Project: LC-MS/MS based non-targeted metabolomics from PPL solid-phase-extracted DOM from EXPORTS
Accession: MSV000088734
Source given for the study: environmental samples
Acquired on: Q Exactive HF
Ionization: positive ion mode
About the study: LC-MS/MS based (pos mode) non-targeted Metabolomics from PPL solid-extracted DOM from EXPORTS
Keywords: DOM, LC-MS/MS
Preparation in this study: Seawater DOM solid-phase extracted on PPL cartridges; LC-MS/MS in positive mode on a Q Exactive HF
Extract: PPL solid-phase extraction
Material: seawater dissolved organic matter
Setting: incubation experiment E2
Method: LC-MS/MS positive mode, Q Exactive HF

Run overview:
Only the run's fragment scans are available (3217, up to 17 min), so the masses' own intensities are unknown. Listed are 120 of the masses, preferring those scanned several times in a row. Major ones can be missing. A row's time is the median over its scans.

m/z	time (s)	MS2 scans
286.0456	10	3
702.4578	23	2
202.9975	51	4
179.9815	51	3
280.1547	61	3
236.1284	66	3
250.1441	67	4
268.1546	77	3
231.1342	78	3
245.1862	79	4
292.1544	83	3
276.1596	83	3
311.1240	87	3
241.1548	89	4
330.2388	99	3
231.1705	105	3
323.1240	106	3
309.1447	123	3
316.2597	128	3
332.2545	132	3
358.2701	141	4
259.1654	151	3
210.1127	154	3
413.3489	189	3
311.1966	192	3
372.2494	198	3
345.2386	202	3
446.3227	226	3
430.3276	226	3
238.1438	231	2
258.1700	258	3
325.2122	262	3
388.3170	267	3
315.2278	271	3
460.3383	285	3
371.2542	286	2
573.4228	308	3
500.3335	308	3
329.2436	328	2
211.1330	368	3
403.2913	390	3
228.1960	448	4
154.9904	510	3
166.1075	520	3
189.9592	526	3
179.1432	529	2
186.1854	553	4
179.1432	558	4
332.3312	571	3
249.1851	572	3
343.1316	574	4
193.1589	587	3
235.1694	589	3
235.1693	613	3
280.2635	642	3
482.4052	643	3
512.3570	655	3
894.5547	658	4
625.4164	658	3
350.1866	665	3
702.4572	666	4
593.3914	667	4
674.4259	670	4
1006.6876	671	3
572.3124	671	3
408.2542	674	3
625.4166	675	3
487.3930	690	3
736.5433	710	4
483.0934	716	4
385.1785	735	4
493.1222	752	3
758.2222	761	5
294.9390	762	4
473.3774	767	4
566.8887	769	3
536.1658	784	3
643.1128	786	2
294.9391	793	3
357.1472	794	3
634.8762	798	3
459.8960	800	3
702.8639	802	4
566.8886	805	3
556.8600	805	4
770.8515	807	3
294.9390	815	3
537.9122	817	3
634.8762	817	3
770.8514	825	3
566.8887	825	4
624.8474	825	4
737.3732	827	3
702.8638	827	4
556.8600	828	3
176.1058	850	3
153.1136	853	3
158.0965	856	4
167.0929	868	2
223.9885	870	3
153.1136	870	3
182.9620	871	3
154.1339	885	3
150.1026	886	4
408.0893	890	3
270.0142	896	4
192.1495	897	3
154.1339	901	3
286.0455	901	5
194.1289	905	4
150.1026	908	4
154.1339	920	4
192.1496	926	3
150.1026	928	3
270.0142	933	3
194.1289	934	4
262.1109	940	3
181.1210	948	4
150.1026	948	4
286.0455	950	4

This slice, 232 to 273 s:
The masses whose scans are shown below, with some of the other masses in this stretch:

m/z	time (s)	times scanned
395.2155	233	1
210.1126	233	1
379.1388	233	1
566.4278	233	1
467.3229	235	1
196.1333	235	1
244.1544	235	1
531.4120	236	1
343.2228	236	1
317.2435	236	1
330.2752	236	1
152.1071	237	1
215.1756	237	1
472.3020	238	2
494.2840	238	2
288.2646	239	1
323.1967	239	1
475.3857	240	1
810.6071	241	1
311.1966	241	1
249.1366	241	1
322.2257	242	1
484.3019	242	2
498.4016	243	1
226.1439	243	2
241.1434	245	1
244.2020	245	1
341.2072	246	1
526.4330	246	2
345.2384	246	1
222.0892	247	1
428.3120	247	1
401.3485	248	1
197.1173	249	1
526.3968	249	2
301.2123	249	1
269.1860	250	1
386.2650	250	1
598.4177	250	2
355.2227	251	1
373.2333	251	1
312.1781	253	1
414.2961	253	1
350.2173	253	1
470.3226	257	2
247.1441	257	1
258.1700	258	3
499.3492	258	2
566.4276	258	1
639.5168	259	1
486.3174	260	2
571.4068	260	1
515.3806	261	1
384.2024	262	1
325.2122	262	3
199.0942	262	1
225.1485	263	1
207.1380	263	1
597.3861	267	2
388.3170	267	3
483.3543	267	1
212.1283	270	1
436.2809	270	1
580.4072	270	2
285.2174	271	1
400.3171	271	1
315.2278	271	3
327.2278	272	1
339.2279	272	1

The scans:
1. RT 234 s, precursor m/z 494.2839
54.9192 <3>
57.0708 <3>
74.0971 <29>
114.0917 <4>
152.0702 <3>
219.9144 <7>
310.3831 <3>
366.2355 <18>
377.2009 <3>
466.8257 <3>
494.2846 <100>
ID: C23H41N3NaO7+; most likely C23H41N3O7 as [M+Na]+. No structure assigned. Another ion of the same compound would help confirm this.
Fragment ions: m/z 57.0708 C4H9+; m/z 74.0971 C4H12N+; m/z 114.0917 C6H12NO+; m/z 152.0702 C8H10NO2+; m/z 494.2846 precursor

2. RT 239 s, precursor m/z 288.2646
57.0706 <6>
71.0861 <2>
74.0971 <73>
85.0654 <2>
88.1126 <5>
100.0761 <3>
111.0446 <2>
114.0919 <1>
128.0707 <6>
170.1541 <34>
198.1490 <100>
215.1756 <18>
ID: Tentative formulas, best first: C15H34N3O2+ 0.57. The first would be C15H33N3O2 as [M+H]+. If C15H34N3O2+: peaks explained: 215.1756 C11H23N2O2+, 170.1541 C10H20NO+, 128.0707 C6H10NO2+, 88.1126 C5H14N+, 74.0971 C4H12N+, 57.0706 C4H9+. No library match.

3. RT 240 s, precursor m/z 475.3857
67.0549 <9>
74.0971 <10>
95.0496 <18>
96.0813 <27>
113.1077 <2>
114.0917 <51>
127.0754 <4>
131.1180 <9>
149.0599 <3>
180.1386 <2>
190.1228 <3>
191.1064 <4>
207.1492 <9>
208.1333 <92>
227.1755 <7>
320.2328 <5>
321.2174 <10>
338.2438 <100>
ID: Low-mass fragments fit 131.1180 C6H15N2O+, 114.0917 C6H12NO+, 96.0813 C6H10N+, 95.0496 C6H7O+, 74.0971 C4H12N+, 67.0549 C5H7+. No formula scored well. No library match.

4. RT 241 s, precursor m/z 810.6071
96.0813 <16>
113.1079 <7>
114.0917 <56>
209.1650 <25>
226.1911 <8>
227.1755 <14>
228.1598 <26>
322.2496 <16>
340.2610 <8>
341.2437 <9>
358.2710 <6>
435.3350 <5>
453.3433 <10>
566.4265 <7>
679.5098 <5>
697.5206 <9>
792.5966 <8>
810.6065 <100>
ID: C42H80N7O8+; most likely C42H79N7O8 as [M+H]+. No structure assigned.
Fragment ions: m/z 96.0813 C6H10N+; m/z 113.1079 C6H13N2+; m/z 114.0917 C6H12NO+; m/z 209.1650 C12H21N2O+; m/z 227.1755 C12H23N2O2+; m/z 228.1598 C12H22NO3+; m/z 322.2496 C18H32N3O2+; m/z 340.2610 C18H34N3O3+; m/z 341.2437 C18H33N2O4+; m/z 358.2710 C18H36N3O4+; m/z 435.3350 C24H43N4O3+; m/z 453.3433 C23H49O8+; m/z 792.5966 C42H78N7O7+ loss of H2O; m/z 810.6065 precursor
Structure candidates for C42H79N7O8 [M+H]+, most likely first: NCCCCCC(=O)NCCCCCC(=O)NCCCCCC(=O)NCCCCCC(=O)NCCCCCC(=O)NCCCCCC(=O)NCCCCCC(=O)O (in silico) 0.17; none of these 0.83

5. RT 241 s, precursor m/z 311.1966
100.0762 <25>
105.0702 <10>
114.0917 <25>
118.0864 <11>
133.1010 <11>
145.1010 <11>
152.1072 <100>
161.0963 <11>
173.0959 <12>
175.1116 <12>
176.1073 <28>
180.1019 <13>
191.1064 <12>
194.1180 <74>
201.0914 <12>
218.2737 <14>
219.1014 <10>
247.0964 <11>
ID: Tentative composition C16H27N2O4+.
Fragment ions: m/z 100.0762 C5H10NO+; m/z 105.0702 C8H9+; m/z 114.0917 C6H12NO+ loss of C10H15NO3; m/z 118.0864 C5H12NO2+ loss of C11H15NO2; m/z 133.1010 C10H13+ loss of C6H14N2O4; m/z 145.1010 C11H13+ loss of C5H14N2O4; m/z 152.1072 C9H14NO+ loss of C7H13NO3; m/z 161.0963 C11H13O+ loss of C5H14N2O3; m/z 175.1116 C12H15O+ loss of C4H12N2O3; m/z 176.1073 C11H14NO+ loss of C5H13NO3; m/z 180.1019 C10H14NO2+ loss of C6H13NO2; m/z 191.1064 C12H15O2+ loss of C4H12N2O2; m/z 194.1180 C11H16NO2+ loss of C5H11NO2; m/z 201.0914 C13H13O2+; m/z 219.1014 C13H15O3+

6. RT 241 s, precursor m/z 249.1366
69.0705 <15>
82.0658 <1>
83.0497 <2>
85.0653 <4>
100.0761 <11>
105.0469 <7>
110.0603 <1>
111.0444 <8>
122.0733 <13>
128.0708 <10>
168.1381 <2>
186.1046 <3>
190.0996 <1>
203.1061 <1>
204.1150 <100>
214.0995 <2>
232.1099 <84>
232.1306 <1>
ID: C11H22ClN2O2+; most likely C11H21ClN2O2 as [M+H]+. No structure assigned.
Fragment ions: m/z 69.0705 C5H9+ loss of C6H13ClN2O2; m/z 85.0653 C5H9O+ loss of C6H13ClN2O; m/z 100.0761 C5H10NO+ loss of C6H12ClNO; m/z 105.0469 C5H10Cl+ loss of C6H12N2O2; m/z 111.0444 C6H7O2+; m/z 122.0733 C5H13ClN+ loss of C6H9NO2; m/z 128.0708 C6H10NO2+ loss of C5H12ClN; m/z 204.1150 C10H19ClNO+ loss of CH3NO; m/z 232.1099 C11H19ClNO2+ loss of NH3
Structure candidates for C11H21ClN2O2 [M+H]+, most likely first: NC(=O)CCCCC(=O)NCCCCCCl (in silico) 0.21; none of these 0.79

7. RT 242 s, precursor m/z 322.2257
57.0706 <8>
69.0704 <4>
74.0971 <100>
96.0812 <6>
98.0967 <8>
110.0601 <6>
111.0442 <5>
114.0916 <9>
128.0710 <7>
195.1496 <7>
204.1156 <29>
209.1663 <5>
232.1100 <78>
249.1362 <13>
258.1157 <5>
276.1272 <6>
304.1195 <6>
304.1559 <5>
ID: Low-mass fragments fit 114.0916 C6H12NO+, 111.0442 C6H7O2+, 110.0601 C6H8NO+, 98.0967 C6H12N+, 96.0812 C6H10N+, 74.0971 C4H12N+, 57.0706 C4H9+. Tentative formulas, best first: C14H33N3O3P+ 0.18. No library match.

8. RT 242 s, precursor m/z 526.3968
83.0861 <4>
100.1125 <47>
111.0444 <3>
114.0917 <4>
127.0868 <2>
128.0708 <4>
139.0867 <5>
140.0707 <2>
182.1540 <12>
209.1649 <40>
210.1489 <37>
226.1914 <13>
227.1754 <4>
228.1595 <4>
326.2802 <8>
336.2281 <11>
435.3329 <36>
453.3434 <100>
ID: Tentative composition C27H52N5O5+. A better scan would help confirm this.
Fragment ions: m/z 83.0861 C6H11+; m/z 100.1125 C6H14N+; m/z 114.0917 C6H12NO+; m/z 128.0708 C6H10NO2+; m/z 139.0867 C7H11N2O+; m/z 182.1540 C11H20NO+; m/z 209.1649 C12H21N2O+; m/z 210.1489 C12H20NO2+; m/z 226.1914 C12H24N3O+; m/z 228.1595 C12H22NO3+; m/z 326.2802 C18H36N3O2+; m/z 435.3329 C24H43N4O3+ loss of C3H9NO2
Structure candidates for C27H51N5O5 [M+H]+, most likely first: CCC(=O)NCCCCCC(=O)NCCCCCC(=O)NCCCCCC(=O)NCCCCCC(N)=O (in silico) 0.12; none of these 0.88

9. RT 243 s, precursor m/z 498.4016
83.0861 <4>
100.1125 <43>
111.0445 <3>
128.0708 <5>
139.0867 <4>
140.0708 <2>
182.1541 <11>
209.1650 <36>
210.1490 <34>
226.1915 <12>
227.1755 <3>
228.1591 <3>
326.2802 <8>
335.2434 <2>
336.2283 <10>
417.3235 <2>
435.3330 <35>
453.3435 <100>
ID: Low-mass fragments fit 100.1125 C6H14N+. No formula scored well. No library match.

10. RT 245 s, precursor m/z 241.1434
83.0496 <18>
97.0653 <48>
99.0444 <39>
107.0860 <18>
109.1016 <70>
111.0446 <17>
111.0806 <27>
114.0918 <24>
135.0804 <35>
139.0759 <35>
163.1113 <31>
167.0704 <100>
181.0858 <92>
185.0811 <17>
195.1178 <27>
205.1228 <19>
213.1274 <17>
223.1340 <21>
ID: C13H21O4+; most likely C13H20O4 as [M+H]+. No structure assigned.
Fragment ions: m/z 83.0496 C5H7O+ loss of C8H14O3; m/z 97.0653 C6H9O+ loss of C7H12O3; m/z 99.0444 C5H7O2+ loss of C8H14O2; m/z 107.0860 C8H11+ loss of C5H10O4; m/z 109.1016 C8H13+ loss of C5H8O4; m/z 111.0446 C6H7O2+ loss of C7H14O2; m/z 111.0806 C7H11O+ loss of C6H10O3; m/z 135.0804 C9H11O+ loss of C4H10O3; m/z 139.0759 C8H11O2+ loss of C5H10O2; m/z 163.1113 C11H15O+ loss of C2H6O3; m/z 167.0704 C9H11O3+ loss of C4H10O; m/z 181.0858 C10H13O3+ loss of C3H8O; m/z 185.0811 C9H13O4+ loss of C4H8; m/z 205.1228 C13H17O2+ loss of 2 H2O; m/z 223.1340 C13H19O3+ loss of H2O

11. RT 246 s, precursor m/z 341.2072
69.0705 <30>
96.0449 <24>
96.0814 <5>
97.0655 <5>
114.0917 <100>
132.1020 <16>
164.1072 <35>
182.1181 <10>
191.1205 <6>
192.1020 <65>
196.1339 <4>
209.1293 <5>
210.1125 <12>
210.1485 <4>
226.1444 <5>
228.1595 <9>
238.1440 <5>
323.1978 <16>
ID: C17H29N2O5+; most likely C17H28N2O5 as [M+H]+. No structure assigned.
Fragment ions: m/z 69.0705 C5H9+; m/z 96.0449 C5H6NO+; m/z 96.0814 C6H10N+; m/z 97.0655 C6H9O+; m/z 114.0917 C6H12NO+; m/z 132.1020 C6H14NO2+; m/z 164.1072 C10H14NO+ loss of C7H15NO4; m/z 182.1181 C10H16NO2+ loss of C7H13NO3; m/z 192.1020 C11H14NO2+ loss of C6H15NO3; m/z 196.1339 C11H18NO2+ loss of C6H11NO3; m/z 209.1293 C11H17N2O2+ loss of C6H12O3; m/z 210.1125 C11H16NO3+ loss of C6H13NO2; m/z 226.1444 C12H20NO3+ loss of C5H9NO2; m/z 228.1595 C12H22NO3+ loss of C5H7NO2; m/z 238.1440 C13H20NO3+ loss of C4H9NO2; m/z 323.1978 C17H27N2O4+ loss of H2O

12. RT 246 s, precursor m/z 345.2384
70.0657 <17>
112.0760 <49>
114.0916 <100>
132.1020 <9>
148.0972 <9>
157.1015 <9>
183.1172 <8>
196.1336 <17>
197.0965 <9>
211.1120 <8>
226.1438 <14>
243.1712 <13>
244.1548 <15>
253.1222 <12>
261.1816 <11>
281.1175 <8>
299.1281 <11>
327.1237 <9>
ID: Tentative composition C17H33N2O5+.
Fragment ions: m/z 70.0657 C4H8N+; m/z 112.0760 C6H10NO+; m/z 114.0916 C6H12NO+; m/z 132.1020 C6H14NO2+; m/z 148.0972 C6H14NO3+ loss of C11H19NO2; m/z 157.1015 C12H13+; m/z 183.1172 C14H15+; m/z 196.1336 C11H18NO2+ loss of C6H15NO3; m/z 226.1438 C12H20NO3+ loss of C5H13NO2; m/z 243.1712 C12H23N2O3+ loss of C5H10O2; m/z 244.1548 C12H22NO4+ loss of C5H11NO; m/z 261.1816 C12H25N2O4+ loss of C5H8O

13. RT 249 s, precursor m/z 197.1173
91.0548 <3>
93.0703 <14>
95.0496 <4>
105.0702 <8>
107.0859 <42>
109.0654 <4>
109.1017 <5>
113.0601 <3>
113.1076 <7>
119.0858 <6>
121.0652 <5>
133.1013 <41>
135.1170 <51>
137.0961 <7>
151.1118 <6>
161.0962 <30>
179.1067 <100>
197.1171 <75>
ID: Putatively Loliolide (C11H16O3, [M+H]+): CC1(C)CC(O)CC2(C)OC(=O)C=C12 Isomers are not excluded.
Fragment ions: m/z 91.0548 C7H7+ loss of C4H10O3; m/z 93.0703 C7H9+ loss of C4H8O3; m/z 95.0496 C6H7O+ loss of C5H10O2; m/z 105.0702 C8H9+ loss of C3H8O3; m/z 107.0859 C8H11+ loss of C3H6O3; m/z 109.0654 C7H9O+ loss of C4H8O2; m/z 109.1017 C8H13+ loss of C3H4O3; m/z 113.0601 C6H9O2+ loss of C5H8O; m/z 119.0858 C9H11+ loss of C2H6O3; m/z 121.0652 C8H9O+ loss of C3H8O2; m/z 133.1013 C10H13+ loss of CH2O2 + H2O; m/z 135.1170 C10H15+ loss of CH2O3; m/z 137.0961 C9H13O+ loss of C2H4O2; m/z 151.1118 C10H15O+ loss of CH2O2; m/z 161.0962 C11H13O+ loss of 2 H2O; m/z 179.1067 C11H15O2+ loss of H2O; m/z 197.1171 precursor

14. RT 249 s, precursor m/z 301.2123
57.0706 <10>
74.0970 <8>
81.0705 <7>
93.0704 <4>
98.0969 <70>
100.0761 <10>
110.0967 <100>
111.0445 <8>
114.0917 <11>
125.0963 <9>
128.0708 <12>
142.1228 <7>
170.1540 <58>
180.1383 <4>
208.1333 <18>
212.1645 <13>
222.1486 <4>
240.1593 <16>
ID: Tentative composition C15H29N2O4+.
Fragment ions: m/z 57.0706 C4H9+; m/z 74.0970 C4H12N+; m/z 81.0705 C6H9+; m/z 93.0704 C7H9+; m/z 98.0969 C6H12N+; m/z 100.0761 C5H10NO+; m/z 110.0967 C7H12N+ loss of C8H17NO4; m/z 111.0445 C6H7O2+ loss of C9H22N2O2; m/z 114.0917 C6H12NO+ loss of C9H17NO3; m/z 125.0963 C8H13O+ loss of C7H16N2O3; m/z 128.0708 C6H10NO2+ loss of C9H19NO2; m/z 142.1228 C8H16NO+ loss of C7H13NO3; m/z 170.1540 C10H20NO+ loss of C5H9NO3; m/z 208.1333 C12H18NO2+; m/z 212.1645 C12H22NO2+ loss of C3H7NO2; m/z 240.1593 C13H22NO3+ loss of C2H7NO

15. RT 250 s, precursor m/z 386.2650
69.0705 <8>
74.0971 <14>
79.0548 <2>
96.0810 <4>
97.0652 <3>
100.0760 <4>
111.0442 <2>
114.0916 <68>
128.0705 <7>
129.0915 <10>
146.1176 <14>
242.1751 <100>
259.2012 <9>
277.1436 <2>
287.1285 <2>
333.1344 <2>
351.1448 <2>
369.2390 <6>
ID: C19H36N3O5+; most likely C19H35N3O5 as [M+H]+. No structure assigned.
Fragment ions: m/z 69.0705 C5H9+; m/z 74.0971 C4H12N+; m/z 100.0760 C5H10NO+; m/z 114.0916 C6H12NO+; m/z 128.0705 C6H10NO2+; m/z 129.0915 C7H13O2+; m/z 146.1176 C7H16NO2+; m/z 242.1751 C13H24NO3+ loss of C6H12N2O2; m/z 369.2390 C19H33N2O5+ loss of NH3
Structure candidates for C19H35N3O5 [M+H]+, most likely first: COC(=O)CCCCCNC(=O)CCCCCNC(=O)CCCCC(N)=O (in silico) 0.11; none of these 0.89

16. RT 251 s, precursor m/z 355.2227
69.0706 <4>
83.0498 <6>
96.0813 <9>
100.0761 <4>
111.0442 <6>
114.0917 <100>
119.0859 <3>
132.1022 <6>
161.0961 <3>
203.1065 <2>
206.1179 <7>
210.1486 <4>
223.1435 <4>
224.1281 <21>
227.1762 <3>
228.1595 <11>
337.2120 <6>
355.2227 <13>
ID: The ion is C18H31N2O5+.
Fragment ions: m/z 83.0498 C5H7O+; m/z 96.0813 C6H10N+; m/z 100.0761 C5H10NO+; m/z 111.0442 C6H7O2+; m/z 114.0917 C6H12NO+; m/z 132.1022 C6H14NO2+; m/z 206.1179 C12H16NO2+ loss of C6H15NO3; m/z 224.1281 C12H18NO3+ loss of C6H13NO2; m/z 228.1595 C12H22NO3+ loss of C6H9NO2; m/z 355.2227 precursor

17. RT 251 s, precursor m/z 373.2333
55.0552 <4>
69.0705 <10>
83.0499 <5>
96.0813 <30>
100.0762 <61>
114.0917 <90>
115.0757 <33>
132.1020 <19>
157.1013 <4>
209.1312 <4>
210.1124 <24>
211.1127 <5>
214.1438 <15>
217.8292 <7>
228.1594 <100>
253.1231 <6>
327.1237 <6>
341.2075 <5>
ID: Tentatively O=C(O)CCCCCNC(=O)CCCCC(=O)NCCCCCC(=O)O or a related isomer (C18H32N2O6, [M+H]+). Likely class: Carboxylic acids and derivatives.
Fragment ions: m/z 55.0552 C4H7+; m/z 69.0705 C5H9+; m/z 83.0499 C5H7O+; m/z 96.0813 C6H10N+; m/z 100.0762 C5H10NO+; m/z 114.0917 C6H12NO+; m/z 115.0757 C6H11O2+; m/z 132.1020 C6H14NO2+; m/z 157.1013 C12H13+; m/z 210.1124 C11H16NO3+ loss of C7H17NO3; m/z 211.1127 C15H15O+; m/z 214.1438 C11H20NO3+ loss of C7H13NO3; m/z 228.1594 C12H22NO3+ loss of C6H11NO3; m/z 341.2075 C17H29N2O5+ loss of CH4O
Structure candidates for C18H32N2O6 [M+H]+, most likely first: O=C(O)CCCCCNC(=O)CCCCC(=O)NCCCCCC(=O)O 0.08; O=C(O)CCCCCNC(=O)CCCCCNC(=O)CCCCC(=O)O (in silico) 0.03; none of these 0.89

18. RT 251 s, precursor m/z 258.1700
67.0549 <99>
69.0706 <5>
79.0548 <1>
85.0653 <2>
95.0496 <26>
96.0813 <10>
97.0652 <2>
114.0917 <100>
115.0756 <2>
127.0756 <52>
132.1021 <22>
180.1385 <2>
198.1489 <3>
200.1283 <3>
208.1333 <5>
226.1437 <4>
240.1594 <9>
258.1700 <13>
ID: The ion is C13H24NO4+.
Fragment ions: m/z 67.0549 C5H7+ loss of C8H17NO4; m/z 69.0706 C5H9+ loss of C8H15NO4; m/z 95.0496 C6H7O+ loss of C7H17NO3; m/z 96.0813 C6H10N+ loss of C7H14O4; m/z 114.0917 C6H12NO+ loss of C7H12O3; m/z 127.0756 C7H11O2+ loss of C6H13NO2; m/z 132.1021 C6H14NO2+ loss of C7H10O2; m/z 208.1333 C12H18NO2+; m/z 240.1594 C13H22NO3+ loss of H2O; m/z 258.1700 precursor

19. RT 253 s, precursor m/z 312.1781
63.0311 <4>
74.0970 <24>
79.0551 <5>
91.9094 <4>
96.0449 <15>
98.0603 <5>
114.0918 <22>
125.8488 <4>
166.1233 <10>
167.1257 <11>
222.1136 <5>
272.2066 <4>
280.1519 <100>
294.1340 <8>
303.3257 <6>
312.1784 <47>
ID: Neutral losses: CH4O to 280.1519. Low-mass fragments fit 114.0918 C6H12NO+, 96.0449 C5H6NO+, 74.0970 C4H12N+. No formula scored well. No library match.

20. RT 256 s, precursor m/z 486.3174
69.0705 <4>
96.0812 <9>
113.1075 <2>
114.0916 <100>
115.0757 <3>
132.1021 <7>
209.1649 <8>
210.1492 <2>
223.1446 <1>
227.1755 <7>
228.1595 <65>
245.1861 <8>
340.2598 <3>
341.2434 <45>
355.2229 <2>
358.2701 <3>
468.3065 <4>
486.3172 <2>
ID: The ion is C24H44N3O7+. May be an in-source fragment.
Fragment ions: m/z 96.0812 C6H10N+; m/z 114.0916 C6H12NO+; m/z 132.1021 C6H14NO2+; m/z 209.1649 C12H21N2O+; m/z 227.1755 C12H23N2O2+; m/z 228.1595 C12H22NO3+; m/z 245.1861 C12H25N2O3+; m/z 486.3172 precursor

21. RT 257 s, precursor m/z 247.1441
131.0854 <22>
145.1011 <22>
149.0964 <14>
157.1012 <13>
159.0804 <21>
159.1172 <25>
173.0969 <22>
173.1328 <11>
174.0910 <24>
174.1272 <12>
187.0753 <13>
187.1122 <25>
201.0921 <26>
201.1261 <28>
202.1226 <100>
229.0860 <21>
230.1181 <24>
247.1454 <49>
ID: The ion is C14H19N2O2+.
Fragment ions: m/z 131.0854 C10H11+ loss of C4H8N2O2; m/z 145.1011 C11H13+ loss of C3H6N2O2; m/z 149.0964 C10H13O+ loss of C4H6N2O; m/z 157.1012 C12H13+ loss of C2H6N2O2; m/z 159.0804 C11H11O+ loss of C3H8N2O; m/z 159.1172 C12H15+ loss of C2H4N2O2; m/z 173.0969 C12H13O+ loss of C2H6N2O; m/z 173.1328 C13H17+ loss of CH2N2O2; m/z 174.0910 C11H12NO+ loss of C3H7NO; m/z 187.0753 C12H11O2+ loss of C2H8N2; m/z 187.1122 C13H15O+ loss of CH4N2O; m/z 201.0921 C13H13O2+ loss of CH6N2; m/z 202.1226 C13H16NO+ loss of CH3NO; m/z 230.1181 C14H16NO2+ loss of NH3; m/z 247.1454 precursor

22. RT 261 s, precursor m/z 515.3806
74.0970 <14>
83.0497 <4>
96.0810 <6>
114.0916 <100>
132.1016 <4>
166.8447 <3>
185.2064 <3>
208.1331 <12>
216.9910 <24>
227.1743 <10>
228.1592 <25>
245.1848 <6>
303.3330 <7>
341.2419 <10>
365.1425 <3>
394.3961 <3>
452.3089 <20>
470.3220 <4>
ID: Low-mass fragments fit 114.0916 C6H12NO+, 96.0810 C6H10N+, 74.0970 C4H12N+. No formula scored well. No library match.

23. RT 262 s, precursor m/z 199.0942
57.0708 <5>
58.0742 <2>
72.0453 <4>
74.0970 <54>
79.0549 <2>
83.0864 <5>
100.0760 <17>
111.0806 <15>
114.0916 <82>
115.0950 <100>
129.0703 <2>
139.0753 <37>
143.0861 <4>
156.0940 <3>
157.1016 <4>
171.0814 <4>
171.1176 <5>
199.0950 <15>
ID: Tentative composition C8H16NaO4+. Another ion of the same compound would help confirm this.

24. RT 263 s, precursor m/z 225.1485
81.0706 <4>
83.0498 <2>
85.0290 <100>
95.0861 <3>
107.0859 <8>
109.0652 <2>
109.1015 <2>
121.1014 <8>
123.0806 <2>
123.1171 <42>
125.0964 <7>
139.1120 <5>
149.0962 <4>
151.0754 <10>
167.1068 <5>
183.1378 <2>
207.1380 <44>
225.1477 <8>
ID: The ion is C13H21O3+.
Fragment ions: m/z 85.0290 C4H5O2+ loss of C9H16O; m/z 107.0859 C8H11+ loss of C5H10O3; m/z 121.1014 C9H13+ loss of C4H8O3; m/z 123.1171 C9H15+ loss of C4H6O3; m/z 125.0964 C8H13O+ loss of C5H8O2; m/z 139.1120 C9H15O+ loss of C4H6O2; m/z 149.0962 C10H13O+ loss of C3H8O2; m/z 151.0754 C9H11O2+ loss of C4H10O; m/z 167.1068 C10H15O2+ loss of C3H6O; m/z 207.1380 C13H19O2+ loss of H2O; m/z 225.1477 precursor

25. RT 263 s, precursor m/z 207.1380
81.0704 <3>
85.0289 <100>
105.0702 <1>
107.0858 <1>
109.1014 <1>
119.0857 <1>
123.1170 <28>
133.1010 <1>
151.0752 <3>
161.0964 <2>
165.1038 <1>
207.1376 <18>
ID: The ion is C13H19O2+.
Fragment ions: m/z 85.0289 C4H5O2+ loss of C9H14; m/z 123.1170 C9H15+ loss of C4H4O2; m/z 207.1376 precursor

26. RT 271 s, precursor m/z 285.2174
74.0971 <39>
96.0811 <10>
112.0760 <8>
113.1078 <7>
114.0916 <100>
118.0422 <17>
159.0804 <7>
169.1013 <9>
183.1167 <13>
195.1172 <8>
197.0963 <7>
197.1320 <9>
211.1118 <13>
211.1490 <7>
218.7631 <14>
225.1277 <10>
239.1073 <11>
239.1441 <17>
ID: Low-mass fragments fit 114.0916 C6H12NO+, 113.1078 C6H13N2+, 112.0760 C6H10NO+, 96.0811 C6H10N+, 74.0971 C4H12N+. Tentative formulas, best first: C15H29N2O3+ 0.31. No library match.

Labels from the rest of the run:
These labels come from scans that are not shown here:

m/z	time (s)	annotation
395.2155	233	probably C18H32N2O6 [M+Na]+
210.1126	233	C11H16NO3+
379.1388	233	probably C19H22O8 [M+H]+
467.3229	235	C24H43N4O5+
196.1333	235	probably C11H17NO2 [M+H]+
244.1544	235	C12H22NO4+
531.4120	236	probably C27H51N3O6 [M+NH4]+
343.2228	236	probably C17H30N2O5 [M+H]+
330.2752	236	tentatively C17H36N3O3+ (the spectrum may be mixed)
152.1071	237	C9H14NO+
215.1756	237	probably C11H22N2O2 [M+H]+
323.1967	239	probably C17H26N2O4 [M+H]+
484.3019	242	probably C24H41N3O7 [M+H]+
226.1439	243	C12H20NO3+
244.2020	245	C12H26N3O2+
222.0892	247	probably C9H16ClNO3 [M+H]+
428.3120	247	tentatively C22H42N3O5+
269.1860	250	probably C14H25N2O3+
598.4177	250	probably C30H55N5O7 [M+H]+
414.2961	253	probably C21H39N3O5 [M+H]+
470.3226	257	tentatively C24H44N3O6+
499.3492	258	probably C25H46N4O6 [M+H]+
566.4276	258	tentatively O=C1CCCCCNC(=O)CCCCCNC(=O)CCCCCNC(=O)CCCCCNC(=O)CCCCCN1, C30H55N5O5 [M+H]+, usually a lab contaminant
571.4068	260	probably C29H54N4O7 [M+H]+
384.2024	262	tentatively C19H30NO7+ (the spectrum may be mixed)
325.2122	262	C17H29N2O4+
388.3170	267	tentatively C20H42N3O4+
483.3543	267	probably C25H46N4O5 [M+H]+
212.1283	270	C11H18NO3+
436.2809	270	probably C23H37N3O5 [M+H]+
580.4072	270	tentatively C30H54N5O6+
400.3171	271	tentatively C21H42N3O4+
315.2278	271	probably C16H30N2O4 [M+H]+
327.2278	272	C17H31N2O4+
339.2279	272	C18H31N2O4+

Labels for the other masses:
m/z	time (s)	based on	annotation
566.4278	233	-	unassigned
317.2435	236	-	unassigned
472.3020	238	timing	probably [M+H]+ of the molecule that gives 494.2840 (C23H41N3O7)
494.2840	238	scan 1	probably C23H41N3O7 [M+Na]+
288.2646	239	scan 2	unassigned
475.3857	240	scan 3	unassigned
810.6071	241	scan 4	probably C42H79N7O8 [M+H]+
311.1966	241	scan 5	tentatively C16H27N2O4+
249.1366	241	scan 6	probably C11H21ClN2O2 [M+H]+
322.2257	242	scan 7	unassigned
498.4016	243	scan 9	unassigned
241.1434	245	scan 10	probably C13H20O4 [M+H]+
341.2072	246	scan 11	probably C17H28N2O5 [M+H]+
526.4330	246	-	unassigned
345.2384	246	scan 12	tentatively C17H33N2O5+
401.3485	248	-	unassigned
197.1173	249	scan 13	putatively Loliolide, C11H16O3 [M+H]+
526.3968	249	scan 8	tentatively C27H52N5O5+
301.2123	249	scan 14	tentatively C15H29N2O4+
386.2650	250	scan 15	probably C19H35N3O5 [M+H]+
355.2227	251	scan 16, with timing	probably [M+H-H2O]+ of the molecule that gives 373.2333 (tentatively O=C(O)CCCCCNC(=O)CCCCC(=O)NCCCCCC(=O)O or an isomer), usually a lab contaminant
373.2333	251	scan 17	tentatively O=C(O)CCCCCNC(=O)CCCCC(=O)NCCCCCC(=O)O or an isomer, C18H32N2O6 [M+H]+, usually a lab contaminant
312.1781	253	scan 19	unassigned
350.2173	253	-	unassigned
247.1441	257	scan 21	C14H19N2O2+
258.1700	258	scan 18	C13H24NO4+
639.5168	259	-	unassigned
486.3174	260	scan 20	C24H44N3O7+
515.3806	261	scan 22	unassigned
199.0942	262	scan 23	tentatively C8H16NaO4+
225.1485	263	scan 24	C13H21O3+
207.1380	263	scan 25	C13H19O2+
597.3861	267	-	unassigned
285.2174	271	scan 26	unassigned

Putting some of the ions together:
- At 238 s, 2 masses probably come from one molecule, C23H41N3O7: 494.2840 [M+Na]+ and 472.3020 [M+H]+.
- At 251 s, 2 masses probably come from one molecule, tentatively O=C(O)CCCCCNC(=O)CCCCC(=O)NCCCCCC(=O)O or an isomer (C18H32N2O6), usually a lab contaminant: 373.2333 [M+H]+ and 355.2227 [M+H-H2O]+.